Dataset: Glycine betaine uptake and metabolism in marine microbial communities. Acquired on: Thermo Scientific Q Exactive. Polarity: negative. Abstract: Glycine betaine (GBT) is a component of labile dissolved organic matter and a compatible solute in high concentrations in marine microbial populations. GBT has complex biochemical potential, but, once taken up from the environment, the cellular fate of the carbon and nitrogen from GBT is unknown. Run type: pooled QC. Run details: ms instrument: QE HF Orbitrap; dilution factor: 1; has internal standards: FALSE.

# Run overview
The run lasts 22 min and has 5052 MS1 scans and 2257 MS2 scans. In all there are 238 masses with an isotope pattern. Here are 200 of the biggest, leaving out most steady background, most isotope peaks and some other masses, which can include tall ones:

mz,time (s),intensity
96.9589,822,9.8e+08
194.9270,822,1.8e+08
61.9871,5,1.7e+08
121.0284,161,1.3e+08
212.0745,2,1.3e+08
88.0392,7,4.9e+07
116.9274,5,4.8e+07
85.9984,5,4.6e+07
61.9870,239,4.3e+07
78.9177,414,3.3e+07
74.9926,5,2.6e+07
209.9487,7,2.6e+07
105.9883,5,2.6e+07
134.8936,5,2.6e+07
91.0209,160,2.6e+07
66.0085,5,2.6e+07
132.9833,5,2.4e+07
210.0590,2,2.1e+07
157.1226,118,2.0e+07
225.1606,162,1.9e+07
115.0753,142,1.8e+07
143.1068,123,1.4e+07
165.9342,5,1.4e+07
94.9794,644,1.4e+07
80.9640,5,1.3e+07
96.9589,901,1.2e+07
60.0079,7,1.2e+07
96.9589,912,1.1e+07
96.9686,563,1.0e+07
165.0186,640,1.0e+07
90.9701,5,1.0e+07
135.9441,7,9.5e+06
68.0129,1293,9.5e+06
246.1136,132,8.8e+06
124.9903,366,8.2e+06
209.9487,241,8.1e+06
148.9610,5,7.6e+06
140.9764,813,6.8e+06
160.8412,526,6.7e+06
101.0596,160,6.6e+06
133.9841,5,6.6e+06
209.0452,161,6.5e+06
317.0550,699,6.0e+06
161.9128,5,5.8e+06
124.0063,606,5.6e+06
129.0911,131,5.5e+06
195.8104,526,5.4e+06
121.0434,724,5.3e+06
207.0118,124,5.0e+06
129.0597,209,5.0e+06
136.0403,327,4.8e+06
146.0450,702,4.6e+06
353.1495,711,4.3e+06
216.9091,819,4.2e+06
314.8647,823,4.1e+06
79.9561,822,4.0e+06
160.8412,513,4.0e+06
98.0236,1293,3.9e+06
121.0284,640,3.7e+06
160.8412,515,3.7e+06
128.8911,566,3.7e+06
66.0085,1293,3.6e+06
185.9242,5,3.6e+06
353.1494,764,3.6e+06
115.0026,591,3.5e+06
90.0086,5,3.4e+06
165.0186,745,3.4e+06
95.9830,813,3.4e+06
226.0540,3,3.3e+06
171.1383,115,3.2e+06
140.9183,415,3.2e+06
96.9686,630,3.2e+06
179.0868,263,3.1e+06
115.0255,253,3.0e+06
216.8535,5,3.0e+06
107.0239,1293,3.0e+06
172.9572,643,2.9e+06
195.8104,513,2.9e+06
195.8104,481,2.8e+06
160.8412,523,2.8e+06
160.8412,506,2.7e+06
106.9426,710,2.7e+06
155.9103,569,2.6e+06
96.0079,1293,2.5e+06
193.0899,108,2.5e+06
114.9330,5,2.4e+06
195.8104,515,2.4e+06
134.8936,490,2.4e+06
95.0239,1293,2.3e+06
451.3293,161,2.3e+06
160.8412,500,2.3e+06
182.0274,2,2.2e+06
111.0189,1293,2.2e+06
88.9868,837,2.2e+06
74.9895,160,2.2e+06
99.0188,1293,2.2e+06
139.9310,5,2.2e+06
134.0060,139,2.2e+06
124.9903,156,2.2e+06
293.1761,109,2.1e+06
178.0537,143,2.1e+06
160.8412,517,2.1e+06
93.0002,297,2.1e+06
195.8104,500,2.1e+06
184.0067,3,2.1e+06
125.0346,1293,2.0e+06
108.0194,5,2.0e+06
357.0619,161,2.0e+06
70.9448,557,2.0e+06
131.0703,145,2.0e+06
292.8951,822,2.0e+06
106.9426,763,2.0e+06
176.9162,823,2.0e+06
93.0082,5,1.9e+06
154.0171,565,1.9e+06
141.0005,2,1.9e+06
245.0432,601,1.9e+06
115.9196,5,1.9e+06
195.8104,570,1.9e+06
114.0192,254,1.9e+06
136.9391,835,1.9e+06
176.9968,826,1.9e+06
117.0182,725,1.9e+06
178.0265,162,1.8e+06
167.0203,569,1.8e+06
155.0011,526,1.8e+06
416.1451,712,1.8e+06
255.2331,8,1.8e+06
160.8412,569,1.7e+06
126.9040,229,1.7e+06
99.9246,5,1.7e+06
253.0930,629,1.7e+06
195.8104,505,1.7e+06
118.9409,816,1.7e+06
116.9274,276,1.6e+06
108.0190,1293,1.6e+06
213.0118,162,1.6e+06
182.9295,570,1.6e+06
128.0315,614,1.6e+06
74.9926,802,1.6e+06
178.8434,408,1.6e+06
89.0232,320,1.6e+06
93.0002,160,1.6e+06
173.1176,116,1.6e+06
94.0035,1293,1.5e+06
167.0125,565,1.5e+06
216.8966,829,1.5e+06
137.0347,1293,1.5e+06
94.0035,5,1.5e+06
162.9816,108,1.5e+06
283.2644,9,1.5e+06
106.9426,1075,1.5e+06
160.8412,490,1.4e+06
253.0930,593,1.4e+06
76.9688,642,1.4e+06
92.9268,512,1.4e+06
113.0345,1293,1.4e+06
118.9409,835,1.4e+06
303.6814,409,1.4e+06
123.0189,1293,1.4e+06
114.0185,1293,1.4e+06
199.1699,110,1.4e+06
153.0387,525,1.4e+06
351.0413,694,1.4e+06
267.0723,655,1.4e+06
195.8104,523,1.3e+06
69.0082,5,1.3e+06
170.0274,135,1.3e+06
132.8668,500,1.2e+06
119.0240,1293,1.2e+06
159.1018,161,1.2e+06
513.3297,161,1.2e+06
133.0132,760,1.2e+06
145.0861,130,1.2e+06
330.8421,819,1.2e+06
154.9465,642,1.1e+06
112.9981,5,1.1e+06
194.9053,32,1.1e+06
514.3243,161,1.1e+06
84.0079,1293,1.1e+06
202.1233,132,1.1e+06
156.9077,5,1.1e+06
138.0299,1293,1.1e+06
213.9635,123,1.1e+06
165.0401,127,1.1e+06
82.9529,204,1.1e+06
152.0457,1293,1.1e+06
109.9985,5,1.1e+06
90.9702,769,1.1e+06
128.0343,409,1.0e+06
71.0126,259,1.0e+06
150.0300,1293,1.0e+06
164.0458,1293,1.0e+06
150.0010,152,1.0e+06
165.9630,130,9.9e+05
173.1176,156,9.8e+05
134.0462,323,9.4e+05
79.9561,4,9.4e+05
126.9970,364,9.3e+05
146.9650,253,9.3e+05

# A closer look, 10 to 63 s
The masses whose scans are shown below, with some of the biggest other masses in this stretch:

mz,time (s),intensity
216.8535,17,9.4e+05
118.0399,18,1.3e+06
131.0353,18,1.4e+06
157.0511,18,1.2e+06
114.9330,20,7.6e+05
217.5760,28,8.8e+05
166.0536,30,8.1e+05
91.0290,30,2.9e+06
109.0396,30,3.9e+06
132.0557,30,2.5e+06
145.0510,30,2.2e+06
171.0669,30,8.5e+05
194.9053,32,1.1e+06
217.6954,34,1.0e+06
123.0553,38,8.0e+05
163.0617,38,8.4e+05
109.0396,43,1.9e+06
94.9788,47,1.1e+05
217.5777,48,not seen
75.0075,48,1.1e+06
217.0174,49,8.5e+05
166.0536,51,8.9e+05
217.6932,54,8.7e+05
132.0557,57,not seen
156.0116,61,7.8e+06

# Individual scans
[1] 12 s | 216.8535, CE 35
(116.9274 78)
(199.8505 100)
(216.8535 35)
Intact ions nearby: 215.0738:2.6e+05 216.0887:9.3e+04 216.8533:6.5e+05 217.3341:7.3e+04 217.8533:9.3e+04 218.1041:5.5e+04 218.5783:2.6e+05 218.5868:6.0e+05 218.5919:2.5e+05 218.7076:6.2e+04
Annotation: Likely inorganic or metal-containing ion. (p = 0.80)

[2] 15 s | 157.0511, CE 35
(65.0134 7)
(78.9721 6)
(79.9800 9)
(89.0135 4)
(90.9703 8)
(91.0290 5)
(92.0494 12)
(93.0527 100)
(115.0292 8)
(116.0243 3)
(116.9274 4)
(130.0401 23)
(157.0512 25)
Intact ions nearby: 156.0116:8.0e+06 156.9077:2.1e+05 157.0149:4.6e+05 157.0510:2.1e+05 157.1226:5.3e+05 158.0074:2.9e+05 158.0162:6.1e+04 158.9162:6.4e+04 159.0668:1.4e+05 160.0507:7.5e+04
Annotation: No confident match or formula. The spectrum may be mixed.

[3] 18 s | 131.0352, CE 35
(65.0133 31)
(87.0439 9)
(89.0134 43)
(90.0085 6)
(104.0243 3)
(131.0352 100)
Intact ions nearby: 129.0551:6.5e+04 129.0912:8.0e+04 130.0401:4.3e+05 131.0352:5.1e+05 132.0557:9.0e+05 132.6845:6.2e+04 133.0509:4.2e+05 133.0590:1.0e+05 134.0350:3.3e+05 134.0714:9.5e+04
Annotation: Composition C6H3N4-; not identified further. (p = 1.00). Class: Organonitrogen compounds.
Fragment ions:
  m/z 65.0133 C3HN2- (C3H2N2 lost)
  m/z 90.0085 C4N3- (C2H3N lost)
  m/z 131.0352 C6H3N4- (precursor)

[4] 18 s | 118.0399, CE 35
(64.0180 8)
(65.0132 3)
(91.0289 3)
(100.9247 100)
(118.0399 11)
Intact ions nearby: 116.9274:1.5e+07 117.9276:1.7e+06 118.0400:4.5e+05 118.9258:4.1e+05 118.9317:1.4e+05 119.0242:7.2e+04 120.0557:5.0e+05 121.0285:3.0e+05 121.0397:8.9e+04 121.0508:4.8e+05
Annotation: C6H4N3-; most likely C6H5N3 as [M-H]-. No structure assigned. The spectrum may be mixed.

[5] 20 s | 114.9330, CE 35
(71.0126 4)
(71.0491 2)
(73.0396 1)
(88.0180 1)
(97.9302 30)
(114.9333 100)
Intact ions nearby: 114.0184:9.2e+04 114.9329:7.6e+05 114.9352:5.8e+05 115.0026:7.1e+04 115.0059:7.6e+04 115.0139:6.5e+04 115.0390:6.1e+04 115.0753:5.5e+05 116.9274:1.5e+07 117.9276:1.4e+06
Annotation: No annotation. The spectrum may be mixed.

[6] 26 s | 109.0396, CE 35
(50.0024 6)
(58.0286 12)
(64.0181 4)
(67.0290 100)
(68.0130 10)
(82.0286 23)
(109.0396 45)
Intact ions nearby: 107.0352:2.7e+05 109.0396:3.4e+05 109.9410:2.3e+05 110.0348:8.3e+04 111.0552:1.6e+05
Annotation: Neutral losses: HCN to 82.0286, C2H2O to 67.0290.

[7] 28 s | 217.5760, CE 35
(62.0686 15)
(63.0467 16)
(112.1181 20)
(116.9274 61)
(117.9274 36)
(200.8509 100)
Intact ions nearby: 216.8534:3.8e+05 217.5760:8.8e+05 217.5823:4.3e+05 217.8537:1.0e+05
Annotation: Likely inorganic or metal-containing ion. (p = 0.65)

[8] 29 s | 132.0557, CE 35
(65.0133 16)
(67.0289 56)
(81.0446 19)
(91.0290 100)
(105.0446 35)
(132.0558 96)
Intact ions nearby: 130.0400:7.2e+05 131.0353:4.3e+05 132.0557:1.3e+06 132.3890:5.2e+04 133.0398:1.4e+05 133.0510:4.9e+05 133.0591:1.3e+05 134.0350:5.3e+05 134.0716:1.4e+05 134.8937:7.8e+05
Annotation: Candidate ion formulas, none certain: C7H6N3- 0.71. The first would be C7H7N3 as [M-H]-. Assuming C7H6N3-: fragment formulas: 105.0446 C6H5N2-, 91.0290 C5H3N2-, 67.0289 C3H3N2-, 65.0133 C3HN2-. Neutral losses: HCN to 105.0446.

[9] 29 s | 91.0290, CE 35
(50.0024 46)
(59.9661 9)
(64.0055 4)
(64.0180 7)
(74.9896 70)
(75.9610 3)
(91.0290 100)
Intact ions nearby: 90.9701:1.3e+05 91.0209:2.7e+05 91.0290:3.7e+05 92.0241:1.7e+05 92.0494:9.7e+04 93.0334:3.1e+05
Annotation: No confident match or formula. The spectrum may be mixed.

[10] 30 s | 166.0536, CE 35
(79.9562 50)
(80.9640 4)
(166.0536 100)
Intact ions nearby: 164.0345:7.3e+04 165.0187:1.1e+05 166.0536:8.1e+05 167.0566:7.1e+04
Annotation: Ion formula probably C5H12NO3S-. (p = 0.51).
Possible structures for C5H13NO3S [M-H]- (probability):
  0.26 5-aminopentane-1-sulfonic acid, NCCCCCS(=O)(=O)O
  0.74 something else
Fragment ions:
  m/z 80.9640 HO3S- (C5H11N lost)
  m/z 166.0536 C5H12NO3S- (precursor)

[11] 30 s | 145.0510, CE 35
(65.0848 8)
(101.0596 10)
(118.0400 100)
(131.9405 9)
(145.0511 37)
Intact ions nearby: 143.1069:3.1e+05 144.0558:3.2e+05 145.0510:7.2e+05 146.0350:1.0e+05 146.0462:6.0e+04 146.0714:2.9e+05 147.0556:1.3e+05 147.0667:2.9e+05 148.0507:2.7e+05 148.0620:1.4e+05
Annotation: C7H5N4-; most likely C7H6N4 as [M-H]-. No structure assigned. (p = 0.90).
Fragment ions:
  m/z 118.0400 C6H4N3- (HCN lost)
  m/z 145.0511 C7H5N4- (precursor)

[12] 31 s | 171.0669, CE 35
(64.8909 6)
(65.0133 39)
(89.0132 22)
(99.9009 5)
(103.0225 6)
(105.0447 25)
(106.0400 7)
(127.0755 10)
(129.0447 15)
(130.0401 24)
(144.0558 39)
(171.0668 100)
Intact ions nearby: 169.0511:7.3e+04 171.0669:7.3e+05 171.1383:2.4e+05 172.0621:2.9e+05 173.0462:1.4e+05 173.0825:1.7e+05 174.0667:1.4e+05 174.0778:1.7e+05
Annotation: Ion formula probably C9H7N4-. This spectrum alone may not be enough to confirm it. (p = 0.83).
Possible structures for C9H8N4 [M-H]- (probability):
  0.14 2-(2-phenylhydrazinyl)propanedinitrile, N#CC(C#N)NNc1ccccc1
  0.05 CC(CC(C#N)C#N)C(C#N)C#N (in silico)
  0.04 2-ethylpropane-1,1,3,3-tetracarbonitrile, CCC(C(C#N)C#N)C(C#N)C#N
  0.77 something else
Fragment ions:
  m/z 65.0133 C3HN2-
  m/z 105.0447 C6H5N2- (C3H2N2 lost)
  m/z 106.0400 C5H4N3- (C4H3N lost)
  m/z 129.0447 C8H5N2- (CH2N2 lost)
  m/z 130.0401 C7H4N3- (C2H3N lost)
  m/z 144.0558 C8H6N3- (HCN lost)
  m/z 171.0668 C9H7N4- (precursor)

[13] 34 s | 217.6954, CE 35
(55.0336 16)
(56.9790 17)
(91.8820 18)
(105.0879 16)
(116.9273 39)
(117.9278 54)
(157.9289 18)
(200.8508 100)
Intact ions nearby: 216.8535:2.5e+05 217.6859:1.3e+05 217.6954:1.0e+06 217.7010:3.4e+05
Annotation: Likely inorganic or metal-containing ion. (p = 0.65)

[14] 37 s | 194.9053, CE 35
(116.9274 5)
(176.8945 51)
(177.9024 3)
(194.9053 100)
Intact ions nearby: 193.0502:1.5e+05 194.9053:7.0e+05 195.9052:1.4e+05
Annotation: Likely inorganic or metal-containing ion. (p = 0.80)

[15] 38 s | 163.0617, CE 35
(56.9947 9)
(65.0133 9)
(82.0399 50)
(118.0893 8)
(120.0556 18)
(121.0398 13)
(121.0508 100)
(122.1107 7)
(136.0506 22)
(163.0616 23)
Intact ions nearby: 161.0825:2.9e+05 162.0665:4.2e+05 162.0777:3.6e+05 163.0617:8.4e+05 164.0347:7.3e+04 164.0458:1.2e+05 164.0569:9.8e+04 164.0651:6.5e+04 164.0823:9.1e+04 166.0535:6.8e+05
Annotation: C7H7N4O-; most likely C7H8N4O as [M-H]-. No structure assigned. (p = 0.95).
Possible structures for C7H8N4O [M-H]- (probability):
  0.21 2,5-dimethyl-1H-[1,2,4]triazolo[1,5-a]pyrimidin-7-one, Cc1cc(=O)n2[nH]c(C)nc2n1
  0.04 2-amino-5-methyl-6H-pyrazolo[1,5-a]pyrimidin-7-one, CC1=Nc2cc(N)nn2C(=O)C1
  0.75 something else
Fragment ions:
  m/z 65.0133 C3HN2- (C4H6N2O lost)
  m/z 82.0399 C3H4N3- (C4H3NO lost)
  m/z 120.0556 C6H6N3- (HNCO lost)
  m/z 121.0398 C6H5N2O- (CH2N2 lost)
  m/z 121.0508 C5H5N4- (C2H2O lost)
  m/z 136.0506 C6H6N3O- (HCN lost)
  m/z 163.0616 C7H7N4O- (precursor)

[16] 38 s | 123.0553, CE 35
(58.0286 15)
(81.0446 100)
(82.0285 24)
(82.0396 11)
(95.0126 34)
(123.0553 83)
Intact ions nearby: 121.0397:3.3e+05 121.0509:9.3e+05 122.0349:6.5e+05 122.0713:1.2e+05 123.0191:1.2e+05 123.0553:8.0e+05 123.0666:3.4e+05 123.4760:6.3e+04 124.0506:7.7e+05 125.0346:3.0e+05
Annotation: Neutral losses: C2H2O to 81.0446.

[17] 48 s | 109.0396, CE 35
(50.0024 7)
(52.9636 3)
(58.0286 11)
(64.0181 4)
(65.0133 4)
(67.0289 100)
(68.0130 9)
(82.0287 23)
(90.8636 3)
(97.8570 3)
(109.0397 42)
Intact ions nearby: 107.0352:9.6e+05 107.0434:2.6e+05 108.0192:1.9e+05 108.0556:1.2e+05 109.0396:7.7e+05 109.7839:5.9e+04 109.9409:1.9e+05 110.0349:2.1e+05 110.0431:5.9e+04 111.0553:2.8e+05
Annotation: Neutral losses: HCN to 82.0287, C2H2O to 67.0289.

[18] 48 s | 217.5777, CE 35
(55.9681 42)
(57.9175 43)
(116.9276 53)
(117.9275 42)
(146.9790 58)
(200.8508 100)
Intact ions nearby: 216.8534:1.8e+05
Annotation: Likely inorganic or metal-containing ion. (p = 0.65)

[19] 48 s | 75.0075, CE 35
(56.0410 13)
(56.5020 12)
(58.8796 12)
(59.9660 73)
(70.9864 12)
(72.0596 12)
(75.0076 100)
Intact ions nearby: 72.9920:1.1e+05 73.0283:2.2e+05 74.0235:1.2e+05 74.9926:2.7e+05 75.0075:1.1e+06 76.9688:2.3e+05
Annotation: Likely inorganic or metal-containing ion. (p = 0.65)

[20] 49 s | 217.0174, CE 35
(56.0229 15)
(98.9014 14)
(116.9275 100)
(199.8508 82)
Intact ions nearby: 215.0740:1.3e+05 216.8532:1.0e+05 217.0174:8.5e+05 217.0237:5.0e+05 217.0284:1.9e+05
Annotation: Likely inorganic or metal-containing ion. (p = 0.65)

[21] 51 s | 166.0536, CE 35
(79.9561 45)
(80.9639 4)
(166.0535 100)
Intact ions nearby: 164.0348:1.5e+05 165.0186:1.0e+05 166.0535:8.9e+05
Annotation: C5H12NO3S-; most likely C5H13NO3S as [M-H]-. No structure assigned. (p = 0.78).
Possible structures for C5H13NO3S [M-H]- (probability):
  0.16 5-aminopentane-1-sulfonic acid, NCCCCCS(=O)(=O)O
  0.05 2-(propylamino)ethanesulfonic acid, CCCNCCS(=O)(=O)O
  0.79 something else
Fragment ions:
  m/z 80.9639 HO3S- (C5H11N lost)
  m/z 166.0535 C5H12NO3S- (precursor)

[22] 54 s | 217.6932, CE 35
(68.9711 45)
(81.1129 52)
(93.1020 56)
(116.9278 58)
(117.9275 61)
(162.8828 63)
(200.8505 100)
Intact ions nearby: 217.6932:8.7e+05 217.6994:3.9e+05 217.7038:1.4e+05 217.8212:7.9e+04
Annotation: Likely inorganic or metal-containing ion. (p = 0.65)

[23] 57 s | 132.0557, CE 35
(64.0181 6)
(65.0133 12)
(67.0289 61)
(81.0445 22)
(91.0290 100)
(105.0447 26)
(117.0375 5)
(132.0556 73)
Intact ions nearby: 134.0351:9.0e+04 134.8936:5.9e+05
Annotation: Candidate ion formulas, none certain: C7H6N3- 0.89. The first would be C7H7N3 as [M-H]-. Assuming C7H6N3-: fragment formulas: 105.0447 C6H5N2-, 91.0290 C5H3N2-, 67.0289 C3H3N2-, 65.0133 C3HN2-, 64.0181 C4H2N-. Neutral losses: HCN to 105.0447.

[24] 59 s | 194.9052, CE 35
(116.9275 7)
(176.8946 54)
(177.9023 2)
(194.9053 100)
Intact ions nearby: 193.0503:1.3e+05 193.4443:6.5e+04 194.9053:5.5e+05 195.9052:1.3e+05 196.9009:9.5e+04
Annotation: Likely inorganic or metal-containing ion. (p = 0.80)

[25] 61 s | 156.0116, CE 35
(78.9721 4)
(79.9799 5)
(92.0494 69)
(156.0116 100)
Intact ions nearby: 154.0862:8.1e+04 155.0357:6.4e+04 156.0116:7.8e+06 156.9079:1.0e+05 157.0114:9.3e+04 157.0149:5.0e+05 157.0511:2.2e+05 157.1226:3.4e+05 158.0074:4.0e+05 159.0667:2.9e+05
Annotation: Neutral formula C6H7NO2S ([M-H]-); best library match Benzenesulfonamide, SMILES N=S(=O)(O)c1ccccc1.
Fragment ions:
  m/z 92.0494 C6H6N- (O2S lost)
  m/z 156.0116 C6H6NO2S- (precursor)

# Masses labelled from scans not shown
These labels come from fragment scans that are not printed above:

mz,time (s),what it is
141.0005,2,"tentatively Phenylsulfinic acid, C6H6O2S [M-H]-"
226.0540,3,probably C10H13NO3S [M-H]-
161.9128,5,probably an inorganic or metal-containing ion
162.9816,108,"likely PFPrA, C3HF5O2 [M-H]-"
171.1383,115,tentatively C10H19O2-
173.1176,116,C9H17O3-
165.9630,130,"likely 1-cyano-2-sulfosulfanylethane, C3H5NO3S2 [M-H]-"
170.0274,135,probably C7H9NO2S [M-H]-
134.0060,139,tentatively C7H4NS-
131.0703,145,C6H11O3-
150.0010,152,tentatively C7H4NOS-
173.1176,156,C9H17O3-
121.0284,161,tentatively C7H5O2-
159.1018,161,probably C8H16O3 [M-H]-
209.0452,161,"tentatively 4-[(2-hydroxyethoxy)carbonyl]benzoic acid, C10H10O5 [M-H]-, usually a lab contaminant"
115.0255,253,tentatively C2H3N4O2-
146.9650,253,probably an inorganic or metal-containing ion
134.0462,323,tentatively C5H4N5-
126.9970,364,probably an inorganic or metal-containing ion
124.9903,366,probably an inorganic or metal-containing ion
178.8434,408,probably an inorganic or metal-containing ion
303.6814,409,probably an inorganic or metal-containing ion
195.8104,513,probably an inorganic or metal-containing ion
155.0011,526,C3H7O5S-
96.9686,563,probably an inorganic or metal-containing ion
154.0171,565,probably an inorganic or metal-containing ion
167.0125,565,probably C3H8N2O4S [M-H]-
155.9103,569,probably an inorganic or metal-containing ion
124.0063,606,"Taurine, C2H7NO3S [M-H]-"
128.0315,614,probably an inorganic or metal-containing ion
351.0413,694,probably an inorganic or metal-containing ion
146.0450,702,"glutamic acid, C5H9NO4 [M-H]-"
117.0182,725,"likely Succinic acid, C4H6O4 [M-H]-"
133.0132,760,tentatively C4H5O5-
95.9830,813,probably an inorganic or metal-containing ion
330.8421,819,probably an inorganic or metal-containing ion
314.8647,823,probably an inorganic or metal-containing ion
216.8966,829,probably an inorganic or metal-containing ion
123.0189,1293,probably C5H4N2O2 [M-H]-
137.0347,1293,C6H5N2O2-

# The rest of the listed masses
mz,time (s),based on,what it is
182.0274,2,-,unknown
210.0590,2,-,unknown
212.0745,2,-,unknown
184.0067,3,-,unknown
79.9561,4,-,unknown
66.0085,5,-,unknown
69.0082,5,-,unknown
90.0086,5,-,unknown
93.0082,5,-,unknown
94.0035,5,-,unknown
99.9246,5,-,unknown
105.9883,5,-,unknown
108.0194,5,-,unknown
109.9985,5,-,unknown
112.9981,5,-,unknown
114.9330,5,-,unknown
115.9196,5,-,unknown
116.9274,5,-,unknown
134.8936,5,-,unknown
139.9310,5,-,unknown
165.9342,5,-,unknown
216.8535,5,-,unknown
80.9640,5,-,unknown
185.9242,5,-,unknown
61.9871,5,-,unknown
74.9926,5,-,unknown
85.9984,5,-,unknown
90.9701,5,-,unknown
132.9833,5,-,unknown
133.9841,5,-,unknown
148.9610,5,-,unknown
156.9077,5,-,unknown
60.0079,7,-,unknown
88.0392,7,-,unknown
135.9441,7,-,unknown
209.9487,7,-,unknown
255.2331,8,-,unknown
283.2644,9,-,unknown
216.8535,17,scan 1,probably an inorganic or metal-containing ion
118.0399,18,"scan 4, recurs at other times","probably C6H5N3 [M-H]- (the spectrum may be mixed) (perhaps background, or a peak's tail)"
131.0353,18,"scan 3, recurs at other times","C6H3N4- (perhaps background, or a peak's tail)"
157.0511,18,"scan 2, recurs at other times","unknown (perhaps background, or a peak's tail)"
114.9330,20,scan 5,unknown
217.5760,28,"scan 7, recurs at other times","probably an inorganic or metal-containing ion (perhaps background, or a peak's tail)"
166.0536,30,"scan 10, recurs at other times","tentatively C5H12NO3S- (perhaps background, or a peak's tail)"
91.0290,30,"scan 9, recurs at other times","unknown (perhaps background, or a peak's tail)"
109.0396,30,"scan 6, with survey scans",probably an isotope peak of 106.0399
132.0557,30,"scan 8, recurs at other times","unknown (perhaps background, or a peak's tail)"
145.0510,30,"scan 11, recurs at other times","probably C7H6N4 [M-H]- (perhaps background, or a peak's tail)"
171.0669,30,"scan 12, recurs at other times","tentatively C9H7N4- (perhaps background, or a peak's tail)"
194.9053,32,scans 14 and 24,probably an inorganic or metal-containing ion
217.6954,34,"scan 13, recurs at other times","probably an inorganic or metal-containing ion (perhaps background, or a peak's tail)"
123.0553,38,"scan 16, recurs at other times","unknown (perhaps background, or a peak's tail)"
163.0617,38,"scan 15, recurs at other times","probably C7H8N4O [M-H]- (perhaps background, or a peak's tail)"
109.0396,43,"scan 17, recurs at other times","unknown (perhaps background, or a peak's tail)"
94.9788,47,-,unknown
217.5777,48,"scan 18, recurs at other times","probably an inorganic or metal-containing ion (not in the survey scan, so doubtful) (perhaps background, or a peak's tail)"
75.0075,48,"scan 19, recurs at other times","probably an inorganic or metal-containing ion (perhaps background, or a peak's tail)"
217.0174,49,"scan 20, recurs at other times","probably an inorganic or metal-containing ion (perhaps background, or a peak's tail)"
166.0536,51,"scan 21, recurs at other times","probably C5H13NO3S [M-H]- (perhaps background, or a peak's tail)"
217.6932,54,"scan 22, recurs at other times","probably an inorganic or metal-containing ion (perhaps background, or a peak's tail)"
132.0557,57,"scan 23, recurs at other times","unknown (perhaps background, or a peak's tail)"
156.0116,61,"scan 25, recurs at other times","putatively Benzenesulfonamide, C6H7NO2S [M-H]- (perhaps background, or a peak's tail)"
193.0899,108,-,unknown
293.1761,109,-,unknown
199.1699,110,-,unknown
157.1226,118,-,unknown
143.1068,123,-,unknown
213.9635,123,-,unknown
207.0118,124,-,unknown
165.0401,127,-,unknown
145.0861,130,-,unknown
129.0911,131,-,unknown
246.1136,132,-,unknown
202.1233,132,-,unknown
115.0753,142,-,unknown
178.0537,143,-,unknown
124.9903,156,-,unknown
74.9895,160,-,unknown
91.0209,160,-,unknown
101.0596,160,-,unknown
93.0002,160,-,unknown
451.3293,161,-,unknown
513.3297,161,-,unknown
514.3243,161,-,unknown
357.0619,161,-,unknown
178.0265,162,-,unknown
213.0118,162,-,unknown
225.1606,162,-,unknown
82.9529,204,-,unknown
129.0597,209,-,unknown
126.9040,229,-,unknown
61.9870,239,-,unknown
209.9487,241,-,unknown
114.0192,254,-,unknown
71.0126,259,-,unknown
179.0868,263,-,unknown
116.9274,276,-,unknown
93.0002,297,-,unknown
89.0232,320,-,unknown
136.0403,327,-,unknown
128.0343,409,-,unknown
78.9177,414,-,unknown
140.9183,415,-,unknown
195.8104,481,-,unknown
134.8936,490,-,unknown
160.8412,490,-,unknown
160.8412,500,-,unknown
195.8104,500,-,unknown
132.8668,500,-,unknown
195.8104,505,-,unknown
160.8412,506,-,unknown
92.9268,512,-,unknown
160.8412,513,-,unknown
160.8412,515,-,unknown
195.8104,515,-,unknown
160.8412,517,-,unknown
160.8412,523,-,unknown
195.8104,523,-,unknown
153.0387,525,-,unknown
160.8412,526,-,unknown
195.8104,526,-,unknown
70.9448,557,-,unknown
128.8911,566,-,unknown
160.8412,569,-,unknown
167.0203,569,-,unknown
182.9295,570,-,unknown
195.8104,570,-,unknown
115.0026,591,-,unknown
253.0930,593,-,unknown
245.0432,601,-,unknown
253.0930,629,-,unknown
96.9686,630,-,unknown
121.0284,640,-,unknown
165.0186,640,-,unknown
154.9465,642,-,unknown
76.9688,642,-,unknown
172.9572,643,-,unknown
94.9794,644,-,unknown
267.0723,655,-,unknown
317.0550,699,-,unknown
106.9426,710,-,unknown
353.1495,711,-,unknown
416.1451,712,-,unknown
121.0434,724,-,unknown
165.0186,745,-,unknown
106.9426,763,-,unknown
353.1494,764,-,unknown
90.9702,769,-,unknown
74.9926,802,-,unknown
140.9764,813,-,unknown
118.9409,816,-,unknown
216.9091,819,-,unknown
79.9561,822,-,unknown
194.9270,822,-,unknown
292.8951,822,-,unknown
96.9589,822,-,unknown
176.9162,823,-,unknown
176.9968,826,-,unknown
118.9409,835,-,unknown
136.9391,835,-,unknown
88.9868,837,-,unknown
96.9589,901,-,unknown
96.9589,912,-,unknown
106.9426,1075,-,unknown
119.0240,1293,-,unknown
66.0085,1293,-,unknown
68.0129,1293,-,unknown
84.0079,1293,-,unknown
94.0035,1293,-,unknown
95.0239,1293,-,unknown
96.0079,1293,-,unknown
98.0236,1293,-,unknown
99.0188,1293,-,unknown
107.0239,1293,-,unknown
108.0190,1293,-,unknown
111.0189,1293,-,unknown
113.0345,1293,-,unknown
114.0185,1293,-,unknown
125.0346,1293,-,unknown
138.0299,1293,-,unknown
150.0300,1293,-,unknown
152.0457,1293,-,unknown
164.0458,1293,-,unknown